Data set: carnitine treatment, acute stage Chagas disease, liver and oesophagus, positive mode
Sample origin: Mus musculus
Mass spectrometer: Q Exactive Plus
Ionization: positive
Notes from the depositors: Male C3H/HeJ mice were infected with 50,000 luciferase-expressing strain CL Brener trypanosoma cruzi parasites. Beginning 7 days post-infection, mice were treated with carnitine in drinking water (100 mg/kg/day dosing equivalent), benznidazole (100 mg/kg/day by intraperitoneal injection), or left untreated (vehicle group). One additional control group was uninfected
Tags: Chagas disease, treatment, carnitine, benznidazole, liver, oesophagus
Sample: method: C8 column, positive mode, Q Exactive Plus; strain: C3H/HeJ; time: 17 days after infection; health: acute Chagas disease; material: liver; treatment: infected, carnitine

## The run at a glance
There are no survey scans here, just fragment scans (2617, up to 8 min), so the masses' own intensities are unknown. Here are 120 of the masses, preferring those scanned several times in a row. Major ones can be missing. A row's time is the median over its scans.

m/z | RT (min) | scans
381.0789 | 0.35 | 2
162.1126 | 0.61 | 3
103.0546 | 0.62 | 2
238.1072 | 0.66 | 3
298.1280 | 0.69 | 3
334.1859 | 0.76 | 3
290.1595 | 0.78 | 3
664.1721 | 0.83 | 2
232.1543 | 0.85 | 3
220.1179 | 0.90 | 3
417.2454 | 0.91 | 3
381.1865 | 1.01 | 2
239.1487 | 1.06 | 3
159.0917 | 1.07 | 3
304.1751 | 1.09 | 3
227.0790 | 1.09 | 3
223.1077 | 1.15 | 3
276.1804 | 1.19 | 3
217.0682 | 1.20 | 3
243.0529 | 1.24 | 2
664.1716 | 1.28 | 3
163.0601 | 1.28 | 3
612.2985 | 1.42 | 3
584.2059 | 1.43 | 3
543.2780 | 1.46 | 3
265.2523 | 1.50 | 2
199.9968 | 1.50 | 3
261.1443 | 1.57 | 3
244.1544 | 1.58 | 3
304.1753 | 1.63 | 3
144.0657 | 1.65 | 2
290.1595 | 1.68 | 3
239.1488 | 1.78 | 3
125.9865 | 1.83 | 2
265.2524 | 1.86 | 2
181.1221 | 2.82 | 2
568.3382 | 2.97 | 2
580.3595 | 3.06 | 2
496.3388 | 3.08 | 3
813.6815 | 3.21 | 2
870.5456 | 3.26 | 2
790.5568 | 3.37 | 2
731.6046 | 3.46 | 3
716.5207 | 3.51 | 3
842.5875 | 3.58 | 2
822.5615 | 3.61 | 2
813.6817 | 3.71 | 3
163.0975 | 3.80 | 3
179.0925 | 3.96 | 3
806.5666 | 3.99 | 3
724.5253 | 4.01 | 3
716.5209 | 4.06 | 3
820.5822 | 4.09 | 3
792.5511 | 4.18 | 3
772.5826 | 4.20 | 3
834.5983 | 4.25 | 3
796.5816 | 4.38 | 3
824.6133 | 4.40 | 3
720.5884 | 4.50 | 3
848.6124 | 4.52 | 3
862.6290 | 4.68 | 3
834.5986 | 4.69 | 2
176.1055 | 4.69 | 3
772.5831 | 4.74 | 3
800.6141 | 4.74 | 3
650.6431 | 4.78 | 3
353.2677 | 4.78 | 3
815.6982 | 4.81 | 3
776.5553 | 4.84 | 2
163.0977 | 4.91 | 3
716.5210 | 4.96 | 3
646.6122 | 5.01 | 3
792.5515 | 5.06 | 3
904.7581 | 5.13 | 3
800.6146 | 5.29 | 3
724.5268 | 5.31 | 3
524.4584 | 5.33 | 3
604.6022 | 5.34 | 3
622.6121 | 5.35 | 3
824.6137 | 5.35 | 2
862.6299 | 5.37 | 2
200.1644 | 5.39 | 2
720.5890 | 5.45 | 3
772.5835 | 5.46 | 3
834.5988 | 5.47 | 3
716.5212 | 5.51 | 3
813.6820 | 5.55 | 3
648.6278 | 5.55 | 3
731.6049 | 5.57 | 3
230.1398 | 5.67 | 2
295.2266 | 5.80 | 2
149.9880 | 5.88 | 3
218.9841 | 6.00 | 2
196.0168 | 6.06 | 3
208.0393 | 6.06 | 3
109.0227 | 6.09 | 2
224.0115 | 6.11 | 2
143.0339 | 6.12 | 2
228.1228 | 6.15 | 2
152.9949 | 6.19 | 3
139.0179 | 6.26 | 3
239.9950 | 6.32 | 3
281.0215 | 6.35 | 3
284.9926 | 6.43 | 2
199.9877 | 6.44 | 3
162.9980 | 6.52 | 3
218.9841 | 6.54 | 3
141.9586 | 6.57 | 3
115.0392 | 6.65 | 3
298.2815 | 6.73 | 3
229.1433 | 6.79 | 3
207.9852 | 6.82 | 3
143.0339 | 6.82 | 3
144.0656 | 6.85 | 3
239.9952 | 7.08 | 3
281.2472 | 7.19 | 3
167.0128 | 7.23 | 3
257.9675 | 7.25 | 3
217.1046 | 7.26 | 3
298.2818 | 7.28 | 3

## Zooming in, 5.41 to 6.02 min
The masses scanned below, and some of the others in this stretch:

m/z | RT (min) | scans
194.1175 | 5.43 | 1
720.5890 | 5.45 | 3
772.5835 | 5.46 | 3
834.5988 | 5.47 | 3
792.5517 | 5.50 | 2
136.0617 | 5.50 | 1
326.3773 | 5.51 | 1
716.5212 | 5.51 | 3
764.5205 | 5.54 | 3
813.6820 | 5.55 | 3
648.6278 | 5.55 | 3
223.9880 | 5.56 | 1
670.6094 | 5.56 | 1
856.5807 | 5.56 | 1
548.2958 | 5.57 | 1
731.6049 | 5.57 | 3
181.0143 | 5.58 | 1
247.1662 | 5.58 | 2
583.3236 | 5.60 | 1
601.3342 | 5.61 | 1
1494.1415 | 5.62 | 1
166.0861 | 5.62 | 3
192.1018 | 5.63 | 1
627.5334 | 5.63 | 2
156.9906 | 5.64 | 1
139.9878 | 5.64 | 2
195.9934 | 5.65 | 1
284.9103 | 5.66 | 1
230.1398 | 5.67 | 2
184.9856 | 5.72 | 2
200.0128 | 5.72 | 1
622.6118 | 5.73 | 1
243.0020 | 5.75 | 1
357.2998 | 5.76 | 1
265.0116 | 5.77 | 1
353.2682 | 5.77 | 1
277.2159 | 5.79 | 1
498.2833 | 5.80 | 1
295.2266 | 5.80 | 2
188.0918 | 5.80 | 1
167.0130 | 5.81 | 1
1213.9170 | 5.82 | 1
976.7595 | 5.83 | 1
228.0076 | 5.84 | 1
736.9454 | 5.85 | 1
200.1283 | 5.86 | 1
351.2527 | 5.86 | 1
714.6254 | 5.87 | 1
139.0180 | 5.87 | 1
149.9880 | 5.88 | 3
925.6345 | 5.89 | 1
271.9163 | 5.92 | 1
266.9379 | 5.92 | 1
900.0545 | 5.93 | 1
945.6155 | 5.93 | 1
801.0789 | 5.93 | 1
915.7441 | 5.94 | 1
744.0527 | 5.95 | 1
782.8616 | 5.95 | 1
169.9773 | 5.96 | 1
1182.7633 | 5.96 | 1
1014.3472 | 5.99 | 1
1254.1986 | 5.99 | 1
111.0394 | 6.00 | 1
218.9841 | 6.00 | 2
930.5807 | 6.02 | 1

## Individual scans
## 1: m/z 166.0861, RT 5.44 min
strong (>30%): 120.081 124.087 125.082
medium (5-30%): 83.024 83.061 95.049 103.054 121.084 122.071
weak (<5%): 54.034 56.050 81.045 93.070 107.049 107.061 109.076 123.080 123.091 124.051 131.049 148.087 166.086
[M+H]+ of C9H11NO2, probably Phenylalanine, NC(Cc1ccccc1)C(=O)O. Likely class: Carboxylic acids and derivatives.
Peaks:
95.049: C6H7O+ loss of C3H5NO
103.054: C8H7+ loss of CH5NO2
120.081: C8H10N+ phenylalanine immonium
166.086: precursor
Chance of each structure for C9H11NO2 [M+H]+:
Phenylalanine, NC(Cc1ccccc1)C(=O)O 87%
other 13%

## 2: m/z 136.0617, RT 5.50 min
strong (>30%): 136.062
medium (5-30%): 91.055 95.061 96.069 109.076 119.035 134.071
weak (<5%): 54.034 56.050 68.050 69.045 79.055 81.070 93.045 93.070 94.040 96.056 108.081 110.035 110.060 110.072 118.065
Composition C5H6N5+; not identified further.

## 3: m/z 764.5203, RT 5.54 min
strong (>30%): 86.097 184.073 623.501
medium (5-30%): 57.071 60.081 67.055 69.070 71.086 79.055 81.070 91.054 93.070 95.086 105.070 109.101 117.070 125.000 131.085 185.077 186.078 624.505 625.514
Tentative composition C43H75NO8P+. Likely class: Glycerophospholipids.
Peaks:
57.071: C4H9+
60.081: C3H10N+
67.055: C5H7+
69.070: C5H9+
71.086: C5H11+
79.055: C6H7+
81.070: C6H9+
86.097: C5H12N+
91.054: C7H7+
93.070: C7H9+
95.086: C7H11+
105.070: C8H9+
109.101: C8H13+
117.070: C9H9+
125.000: C2H6O4P+
131.085: C10H11+
184.073: C5H15NO4P+

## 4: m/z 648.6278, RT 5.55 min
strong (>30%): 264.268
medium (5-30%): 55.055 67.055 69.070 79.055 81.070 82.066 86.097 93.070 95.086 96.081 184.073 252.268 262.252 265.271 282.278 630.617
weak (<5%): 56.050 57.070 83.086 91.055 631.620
Lipid: Cer 18:1;O2/24:1 (C42H81NO3, [M+H]+). Double-bond positions are not determined.
Peaks:
55.055: C4H7+
56.050: C3H6N+
67.055: C5H7+
69.070: C5H9+
79.055: C6H7+
81.070: C6H9+
82.066: C5H8N+
83.086: C6H11+
91.055: C7H7+
93.070: C7H9+
95.086: C7H11+
96.081: C6H10N+
262.252: C18H32N+
264.268: C18H34N+
282.278: C18H36NO+
630.617: C42H80NO2+ loss of H2O

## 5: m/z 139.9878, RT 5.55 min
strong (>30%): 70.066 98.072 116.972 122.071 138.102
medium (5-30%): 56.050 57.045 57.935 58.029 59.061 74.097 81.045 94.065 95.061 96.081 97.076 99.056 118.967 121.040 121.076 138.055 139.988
Formula: undetermined. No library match.

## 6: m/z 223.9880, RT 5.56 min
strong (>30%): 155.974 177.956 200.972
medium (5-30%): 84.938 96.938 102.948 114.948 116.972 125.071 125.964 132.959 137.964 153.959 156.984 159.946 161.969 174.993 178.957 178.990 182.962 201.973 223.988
Likely inorganic or metal-containing ion.

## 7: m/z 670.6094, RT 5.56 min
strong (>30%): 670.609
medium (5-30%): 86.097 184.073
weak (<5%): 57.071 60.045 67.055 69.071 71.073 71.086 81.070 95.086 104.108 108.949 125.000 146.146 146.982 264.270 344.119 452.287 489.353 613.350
Elutes with scan 4, and the two masses fit one molecule, C42H81NO3, as [M+H]+ there and [M+Na]+ here. Without that clue: Fragments with one fitting formula: 104.108 C5H14NO+, 95.086 C7H11+, 86.097 C5H12N+, 81.070 C6H9+, 71.086 C5H11+, 69.071 C5H9+, 67.055 C5H7+, 60.045 C2H6NO+, 57.071 C4H9+. Formula: undetermined. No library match.

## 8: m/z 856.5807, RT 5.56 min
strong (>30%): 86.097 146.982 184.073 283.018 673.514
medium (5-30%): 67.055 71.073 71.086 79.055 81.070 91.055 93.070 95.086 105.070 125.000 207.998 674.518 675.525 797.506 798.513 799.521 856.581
Likely formula C48H84NO8P ([M+Na]+, ion C48H84NNaO8P+). Likely class: Glycerophospholipids.
Peaks:
67.055: C5H7+
71.086: C5H11+
79.055: C6H7+
81.070: C6H9+
86.097: C5H12N+
91.055: C7H7+
93.070: C7H9+
95.086: C7H11+
105.070: C8H9+
146.982: C2H5NaO4P+
207.998: C3H8NNaO6P+
856.581: precursor

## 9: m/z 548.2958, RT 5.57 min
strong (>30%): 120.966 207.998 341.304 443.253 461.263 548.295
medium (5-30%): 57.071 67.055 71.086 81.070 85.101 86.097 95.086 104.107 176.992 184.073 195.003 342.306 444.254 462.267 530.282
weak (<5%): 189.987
Composition C24H48NNaO9P+; not identified further. Likely class: Glycerophospholipids.
Peaks:
57.071: C4H9+
67.055: C5H7+
71.086: C5H11+
81.070: C6H9+
85.101: C6H13+
86.097: C5H12N+
95.086: C7H11+
104.107: C5H14NO+
176.992: C3H7NaO5P+
189.987: C3H6NNaO5P+
195.003: C3H9NaO6P+
207.998: C3H8NNaO6P+
341.304: C21H41O3+
443.253: C21H41NaO6P+
548.295: precursor

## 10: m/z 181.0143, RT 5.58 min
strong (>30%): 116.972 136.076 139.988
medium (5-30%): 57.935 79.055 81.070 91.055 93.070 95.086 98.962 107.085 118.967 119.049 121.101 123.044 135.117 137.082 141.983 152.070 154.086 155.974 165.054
Likely inorganic or metal-containing ion. A better scan would help confirm this.

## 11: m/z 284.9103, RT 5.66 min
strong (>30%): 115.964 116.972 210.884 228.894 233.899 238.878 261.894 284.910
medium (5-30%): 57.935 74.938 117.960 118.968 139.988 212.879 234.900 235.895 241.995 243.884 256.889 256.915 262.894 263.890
Likely inorganic or metal-containing ion.

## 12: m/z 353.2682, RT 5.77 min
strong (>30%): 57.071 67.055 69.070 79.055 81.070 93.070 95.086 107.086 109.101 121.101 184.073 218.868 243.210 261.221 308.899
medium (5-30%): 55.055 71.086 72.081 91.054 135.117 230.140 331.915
Fragments with one fitting formula: 135.117 C10H15+, 121.101 C9H13+, 109.101 C8H13+, 107.086 C8H11+, 95.086 C7H11+, 93.070 C7H9+, 91.054 C7H7+, 81.070 C6H9+, 79.055 C6H7+, 72.081 C4H10N+, 71.086 C5H11+, 69.070 C5H9+, 67.055 C5H7+, 57.071 C4H9+, 55.055 C4H7+. Possible markers: 91.054 (benzyl or tropylium). Formula: undetermined. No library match.

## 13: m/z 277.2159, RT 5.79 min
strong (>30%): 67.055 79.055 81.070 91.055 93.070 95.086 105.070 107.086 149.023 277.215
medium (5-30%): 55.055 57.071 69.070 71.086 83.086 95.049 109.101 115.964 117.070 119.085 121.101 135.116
Fragments with one fitting formula: 135.116 C10H15+, 121.101 C9H13+, 119.085 C9H11+, 117.070 C9H9+, 109.101 C8H13+, 107.086 C8H11+, 105.070 C8H9+, 95.086 C7H11+, 95.049 C6H7O+, 93.070 C7H9+, 91.055 C7H7+, 83.086 C6H11+, 81.070 C6H9+, 79.055 C6H7+, 71.086 C5H11+, 69.070 C5H9+, 67.055 C5H7+, 57.071 C4H9+, 55.055 C4H7+. Possible markers: 91.055 (benzyl or tropylium). Formula: undetermined. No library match.

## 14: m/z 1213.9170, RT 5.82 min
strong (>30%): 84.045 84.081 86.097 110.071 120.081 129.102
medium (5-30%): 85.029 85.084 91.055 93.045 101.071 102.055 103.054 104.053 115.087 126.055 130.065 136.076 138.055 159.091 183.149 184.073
Fragments with one fitting formula: 159.091 C10H11N2+, 130.065 C9H8N+, 120.081 C8H10N+, 115.087 C5H11N2O+, 110.071 C5H8N3+, 103.054 C8H7+, 102.055 C4H8NO2+, 101.071 C4H9N2O+, 93.045 C5H5N2+, 91.055 C7H7+, 86.097 C5H12N+, 85.029 C4H5O2+, 84.081 C5H10N+, 84.045 C4H6NO+. Possible markers: 120.081 (phenylalanine immonium), 110.071 (histidine immonium), 84.081 (lysine or pipecolate immonium). Formula: undetermined. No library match.

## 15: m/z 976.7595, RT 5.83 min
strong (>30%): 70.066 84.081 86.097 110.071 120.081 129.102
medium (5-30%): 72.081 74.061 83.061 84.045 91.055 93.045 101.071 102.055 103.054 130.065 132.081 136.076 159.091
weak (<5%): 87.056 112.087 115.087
Fragments with one fitting formula: 159.091 C10H11N2+, 132.081 C9H10N+, 130.065 C9H8N+, 120.081 C8H10N+, 110.071 C5H8N3+, 103.054 C8H7+, 102.055 C4H8NO2+, 101.071 C4H9N2O+, 93.045 C5H5N2+, 91.055 C7H7+, 86.097 C5H12N+, 84.081 C5H10N+, 84.045 C4H6NO+, 83.061 C4H7N2+, 74.061 C3H8NO+, 72.081 C4H10N+, 70.066 C4H8N+. Possible markers: 120.081 (phenylalanine immonium), 110.071 (histidine immonium), 84.081 (lysine or pipecolate immonium). Formula: undetermined. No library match.

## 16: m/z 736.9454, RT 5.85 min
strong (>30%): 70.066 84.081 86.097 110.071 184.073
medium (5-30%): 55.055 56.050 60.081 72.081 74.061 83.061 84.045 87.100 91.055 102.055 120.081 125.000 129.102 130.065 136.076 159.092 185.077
Fragments with one fitting formula: 159.092 C10H11N2+, 130.065 C9H8N+, 120.081 C8H10N+, 110.071 C5H8N3+, 102.055 C4H8NO2+, 91.055 C7H7+, 86.097 C5H12N+, 84.081 C5H10N+, 84.045 C4H6NO+, 83.061 C4H7N2+, 74.061 C3H8NO+, 72.081 C4H10N+, 70.066 C4H8N+, 60.081 C3H10N+, 56.050 C3H6N+, 55.055 C4H7+. Possible markers: 120.081 (phenylalanine immonium), 110.071 (histidine immonium), 84.081 (lysine or pipecolate immonium). Formula: undetermined. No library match.

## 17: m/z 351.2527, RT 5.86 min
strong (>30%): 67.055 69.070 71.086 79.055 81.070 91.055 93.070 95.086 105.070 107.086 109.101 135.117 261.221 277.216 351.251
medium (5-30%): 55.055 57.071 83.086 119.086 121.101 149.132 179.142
Fragments with one fitting formula: 149.132 C11H17+, 135.117 C10H15+, 121.101 C9H13+, 119.086 C9H11+, 109.101 C8H13+, 107.086 C8H11+, 105.070 C8H9+, 95.086 C7H11+, 93.070 C7H9+, 91.055 C7H7+, 83.086 C6H11+, 81.070 C6H9+, 79.055 C6H7+, 71.086 C5H11+, 69.070 C5H9+, 67.055 C5H7+, 57.071 C4H9+, 55.055 C4H7+. Possible markers: 91.055 (benzyl or tropylium). Formula: undetermined. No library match.

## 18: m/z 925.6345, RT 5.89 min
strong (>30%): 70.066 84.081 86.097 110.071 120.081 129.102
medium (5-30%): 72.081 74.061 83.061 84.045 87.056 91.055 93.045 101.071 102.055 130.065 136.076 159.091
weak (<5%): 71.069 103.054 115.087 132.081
Fragments with one fitting formula: 159.091 C10H11N2+, 130.065 C9H8N+, 120.081 C8H10N+, 110.071 C5H8N3+, 102.055 C4H8NO2+, 101.071 C4H9N2O+, 93.045 C5H5N2+, 91.055 C7H7+, 87.056 C3H7N2O+, 86.097 C5H12N+, 84.081 C5H10N+, 84.045 C4H6NO+, 83.061 C4H7N2+, 74.061 C3H8NO+, 72.081 C4H10N+, 70.066 C4H8N+. Possible markers: 120.081 (phenylalanine immonium), 110.071 (histidine immonium), 86.097 (leucine or isoleucine immonium). Formula: undetermined. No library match.

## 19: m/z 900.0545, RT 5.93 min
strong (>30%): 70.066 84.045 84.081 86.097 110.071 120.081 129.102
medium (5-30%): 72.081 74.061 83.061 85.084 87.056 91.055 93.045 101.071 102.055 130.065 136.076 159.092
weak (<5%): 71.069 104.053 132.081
Fragments with one fitting formula: 159.092 C10H11N2+, 130.065 C9H8N+, 120.081 C8H10N+, 110.071 C5H8N3+, 102.055 C4H8NO2+, 101.071 C4H9N2O+, 93.045 C5H5N2+, 91.055 C7H7+, 87.056 C3H7N2O+, 86.097 C5H12N+, 84.081 C5H10N+, 84.045 C4H6NO+, 83.061 C4H7N2+, 74.061 C3H8NO+, 72.081 C4H10N+, 70.066 C4H8N+. Possible markers: 120.081 (phenylalanine immonium), 110.071 (histidine immonium), 86.097 (leucine or isoleucine immonium). Formula: undetermined. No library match.

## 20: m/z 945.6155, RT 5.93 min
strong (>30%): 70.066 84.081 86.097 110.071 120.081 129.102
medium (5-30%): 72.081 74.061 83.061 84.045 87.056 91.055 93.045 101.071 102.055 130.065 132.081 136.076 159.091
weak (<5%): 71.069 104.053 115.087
Tentative composition C49H90N2O13P+. This ion alone may not settle the call.
Peaks:
70.066: C4H8N+
72.081: C4H10N+
74.061: C3H8NO+
83.061: C4H7N2+
84.045: C4H6NO+
84.081: C5H10N+
86.097: C5H12N+
87.056: C3H7N2O+
91.055: C7H7+
93.045: C5H5N2+
101.071: C4H9N2O+
102.055: C4H8NO2+
115.087: C5H11N2O+
120.081: C8H10N+
129.102: C6H13N2O+
130.065: C9H8N+
132.081: C9H10N+
136.076: C8H10NO+
159.091: C10H11N2+

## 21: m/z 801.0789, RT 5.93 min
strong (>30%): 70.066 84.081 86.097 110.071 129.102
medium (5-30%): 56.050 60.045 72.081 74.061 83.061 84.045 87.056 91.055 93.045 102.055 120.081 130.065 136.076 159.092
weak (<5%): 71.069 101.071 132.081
Fragments with one fitting formula: 159.092 C10H11N2+, 130.065 C9H8N+, 120.081 C8H10N+, 110.071 C5H8N3+, 102.055 C4H8NO2+, 93.045 C5H5N2+, 91.055 C7H7+, 87.056 C3H7N2O+, 86.097 C5H12N+, 84.081 C5H10N+, 84.045 C4H6NO+, 83.061 C4H7N2+, 74.061 C3H8NO+, 72.081 C4H10N+, 70.066 C4H8N+, 60.045 C2H6NO+, 56.050 C3H6N+. Possible markers: 120.081 (phenylalanine immonium), 110.071 (histidine immonium), 84.081 (lysine or pipecolate immonium). Formula: undetermined. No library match.

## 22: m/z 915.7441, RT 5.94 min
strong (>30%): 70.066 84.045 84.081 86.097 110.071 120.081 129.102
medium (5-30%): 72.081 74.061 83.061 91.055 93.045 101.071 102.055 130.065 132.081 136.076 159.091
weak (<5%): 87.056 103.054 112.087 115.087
Fragments with one fitting formula: 159.091 C10H11N2+, 132.081 C9H10N+, 130.065 C9H8N+, 120.081 C8H10N+, 110.071 C5H8N3+, 102.055 C4H8NO2+, 101.071 C4H9N2O+, 93.045 C5H5N2+, 91.055 C7H7+, 86.097 C5H12N+, 84.081 C5H10N+, 84.045 C4H6NO+, 83.061 C4H7N2+, 74.061 C3H8NO+, 72.081 C4H10N+, 70.066 C4H8N+. Possible markers: 120.081 (phenylalanine immonium), 110.071 (histidine immonium), 86.097 (leucine or isoleucine immonium). Formula: undetermined. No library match.

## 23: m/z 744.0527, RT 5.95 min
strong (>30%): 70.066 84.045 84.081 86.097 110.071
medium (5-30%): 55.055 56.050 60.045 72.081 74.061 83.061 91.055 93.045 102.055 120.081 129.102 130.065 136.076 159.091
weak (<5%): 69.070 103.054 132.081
Fragments with one fitting formula: 159.091 C10H11N2+, 130.065 C9H8N+, 120.081 C8H10N+, 110.071 C5H8N3+, 102.055 C4H8NO2+, 93.045 C5H5N2+, 91.055 C7H7+, 86.097 C5H12N+, 84.081 C5H10N+, 84.045 C4H6NO+, 83.061 C4H7N2+, 74.061 C3H8NO+, 72.081 C4H10N+, 70.066 C4H8N+, 60.045 C2H6NO+, 56.050 C3H6N+, 55.055 C4H7+. Possible markers: 120.081 (phenylalanine immonium), 110.071 (histidine immonium), 86.097 (leucine or isoleucine immonium). Formula: undetermined. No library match.

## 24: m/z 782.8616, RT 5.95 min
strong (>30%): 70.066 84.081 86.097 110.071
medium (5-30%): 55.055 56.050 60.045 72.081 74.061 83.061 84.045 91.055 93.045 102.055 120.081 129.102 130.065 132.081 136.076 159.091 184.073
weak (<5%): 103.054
Fragments with one fitting formula: 159.091 C10H11N2+, 132.081 C9H10N+, 130.065 C9H8N+, 120.081 C8H10N+, 110.071 C5H8N3+, 102.055 C4H8NO2+, 93.045 C5H5N2+, 91.055 C7H7+, 86.097 C5H12N+, 84.081 C5H10N+, 84.045 C4H6NO+, 83.061 C4H7N2+, 74.061 C3H8NO+, 72.081 C4H10N+, 70.066 C4H8N+, 60.045 C2H6NO+, 56.050 C3H6N+, 55.055 C4H7+. Possible markers: 120.081 (phenylalanine immonium), 110.071 (histidine immonium), 84.081 (lysine or pipecolate immonium). Formula: undetermined. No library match.

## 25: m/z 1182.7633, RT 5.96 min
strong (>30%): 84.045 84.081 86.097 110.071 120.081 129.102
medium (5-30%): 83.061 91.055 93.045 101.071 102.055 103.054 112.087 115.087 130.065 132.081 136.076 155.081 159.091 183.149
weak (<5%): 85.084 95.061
Fragments with one fitting formula: 159.091 C10H11N2+, 132.081 C9H10N+, 130.065 C9H8N+, 120.081 C8H10N+, 115.087 C5H11N2O+, 112.087 C5H10N3+, 110.071 C5H8N3+, 103.054 C8H7+, 102.055 C4H8NO2+, 101.071 C4H9N2O+, 93.045 C5H5N2+, 91.055 C7H7+, 86.097 C5H12N+, 84.081 C5H10N+, 84.045 C4H6NO+, 83.061 C4H7N2+. Possible markers: 120.081 (phenylalanine immonium), 110.071 (histidine immonium), 86.097 (leucine or isoleucine immonium). Formula: undetermined. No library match.

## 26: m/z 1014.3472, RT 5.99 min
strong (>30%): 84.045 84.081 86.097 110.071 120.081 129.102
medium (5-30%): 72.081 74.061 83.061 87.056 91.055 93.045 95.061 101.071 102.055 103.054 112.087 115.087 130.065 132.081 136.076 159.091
Fragments with one fitting formula: 159.091 C10H11N2+, 132.081 C9H10N+, 130.065 C9H8N+, 120.081 C8H10N+, 115.087 C5H11N2O+, 112.087 C5H10N3+, 110.071 C5H8N3+, 103.054 C8H7+, 102.055 C4H8NO2+, 101.071 C4H9N2O+, 95.061 C5H7N2+, 93.045 C5H5N2+, 91.055 C7H7+, 87.056 C3H7N2O+, 86.097 C5H12N+, 84.081 C5H10N+, 84.045 C4H6NO+, 83.061 C4H7N2+, 74.061 C3H8NO+, 72.081 C4H10N+. Possible markers: 120.081 (phenylalanine immonium), 110.071 (histidine immonium), 86.097 (leucine or isoleucine immonium). Formula: undetermined. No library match.

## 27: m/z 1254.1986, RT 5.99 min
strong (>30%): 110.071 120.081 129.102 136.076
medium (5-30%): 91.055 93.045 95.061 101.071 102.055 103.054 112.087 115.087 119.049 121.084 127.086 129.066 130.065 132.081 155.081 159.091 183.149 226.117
Fragments with one fitting formula: 132.081 C9H10N+, 130.065 C9H8N+, 129.066 C5H9N2O2+, 120.081 C8H10N+, 115.087 C5H11N2O+, 112.087 C5H10N3+, 110.071 C5H8N3+, 103.054 C8H7+, 102.055 C4H8NO2+, 101.071 C4H9N2O+, 95.061 C5H7N2+, 93.045 C5H5N2+, 91.055 C7H7+. Possible markers: 120.081 (phenylalanine immonium), 110.071 (histidine immonium), 91.055 (benzyl or tropylium). Formula: undetermined. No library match.

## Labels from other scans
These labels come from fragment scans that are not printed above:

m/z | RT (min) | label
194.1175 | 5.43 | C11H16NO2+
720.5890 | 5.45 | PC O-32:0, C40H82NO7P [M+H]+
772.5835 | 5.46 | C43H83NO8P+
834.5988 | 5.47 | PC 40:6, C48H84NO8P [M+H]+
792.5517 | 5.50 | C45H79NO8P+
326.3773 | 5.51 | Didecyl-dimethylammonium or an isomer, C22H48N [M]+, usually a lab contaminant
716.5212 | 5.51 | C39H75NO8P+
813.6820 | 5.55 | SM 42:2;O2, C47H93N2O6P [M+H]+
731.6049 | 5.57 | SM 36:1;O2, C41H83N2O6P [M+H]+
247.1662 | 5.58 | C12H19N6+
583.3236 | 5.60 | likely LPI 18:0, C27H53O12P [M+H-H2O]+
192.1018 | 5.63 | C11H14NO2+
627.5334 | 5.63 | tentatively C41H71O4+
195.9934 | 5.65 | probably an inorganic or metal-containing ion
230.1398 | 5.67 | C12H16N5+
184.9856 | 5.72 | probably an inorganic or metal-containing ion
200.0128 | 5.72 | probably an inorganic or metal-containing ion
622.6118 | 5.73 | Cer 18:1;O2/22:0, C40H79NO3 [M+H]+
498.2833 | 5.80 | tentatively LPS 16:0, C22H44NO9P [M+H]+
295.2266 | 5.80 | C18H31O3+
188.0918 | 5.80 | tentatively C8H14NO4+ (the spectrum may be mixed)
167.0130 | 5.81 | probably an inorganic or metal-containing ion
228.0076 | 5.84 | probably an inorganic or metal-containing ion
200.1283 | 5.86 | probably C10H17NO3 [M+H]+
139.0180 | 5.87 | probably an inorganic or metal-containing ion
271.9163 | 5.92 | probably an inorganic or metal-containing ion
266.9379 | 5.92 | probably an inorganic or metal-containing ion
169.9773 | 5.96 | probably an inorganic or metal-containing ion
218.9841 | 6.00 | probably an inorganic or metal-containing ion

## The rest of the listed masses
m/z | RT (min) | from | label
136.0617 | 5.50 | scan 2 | probably C5H6N5+
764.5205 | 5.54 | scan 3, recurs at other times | tentatively C43H75NO8P+ (perhaps background, or a peak's tail)
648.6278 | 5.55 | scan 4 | Cer 18:1;O2/24:1, C42H81NO3 [M+H]+
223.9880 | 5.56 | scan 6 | probably an inorganic or metal-containing ion
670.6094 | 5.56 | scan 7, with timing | probably [M+Na]+ of the molecule that gives 648.6278 (Cer 18:1;O2/24:1)
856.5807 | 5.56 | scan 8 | probably C48H84NO8P [M+Na]+
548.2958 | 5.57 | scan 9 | C24H48NNaO9P+
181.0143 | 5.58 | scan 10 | probably an inorganic or metal-containing ion
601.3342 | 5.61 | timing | probably [M+H]+ of the molecule that gives 583.3236 (likely LPI 18:0)
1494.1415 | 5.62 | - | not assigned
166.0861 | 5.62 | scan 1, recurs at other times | likely Phenylalanine, C9H11NO2 [M+H]+ (perhaps background, or a peak's tail)
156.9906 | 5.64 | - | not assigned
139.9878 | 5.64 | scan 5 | not assigned
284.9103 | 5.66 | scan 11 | probably an inorganic or metal-containing ion
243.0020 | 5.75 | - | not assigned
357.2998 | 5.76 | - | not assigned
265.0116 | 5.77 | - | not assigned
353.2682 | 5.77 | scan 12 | not assigned
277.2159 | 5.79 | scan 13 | not assigned
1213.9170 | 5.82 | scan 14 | not assigned
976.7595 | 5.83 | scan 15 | not assigned
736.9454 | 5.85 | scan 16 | not assigned
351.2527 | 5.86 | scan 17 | not assigned
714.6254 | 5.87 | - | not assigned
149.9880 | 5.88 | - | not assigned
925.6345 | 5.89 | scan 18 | not assigned
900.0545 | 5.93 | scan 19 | not assigned
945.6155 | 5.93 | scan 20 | tentatively C49H90N2O13P+
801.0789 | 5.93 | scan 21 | not assigned
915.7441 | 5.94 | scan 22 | not assigned
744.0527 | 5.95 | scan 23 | not assigned
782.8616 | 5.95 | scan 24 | not assigned
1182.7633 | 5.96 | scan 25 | not assigned
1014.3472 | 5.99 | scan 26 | not assigned
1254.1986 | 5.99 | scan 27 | not assigned
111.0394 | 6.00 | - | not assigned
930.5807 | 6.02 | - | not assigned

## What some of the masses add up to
- At 5.55 min, 2 masses probably come from one molecule, Cer 18:1;O2/24:1 (C42H81NO3): 648.6278 [M+H]+ and 670.6094 [M+Na]+.
- At 5.60 min, 2 masses probably come from one molecule, likely LPI 18:0 (C27H53O12P): 583.3236 [M+H-H2O]+ and 601.3342 [M+H]+.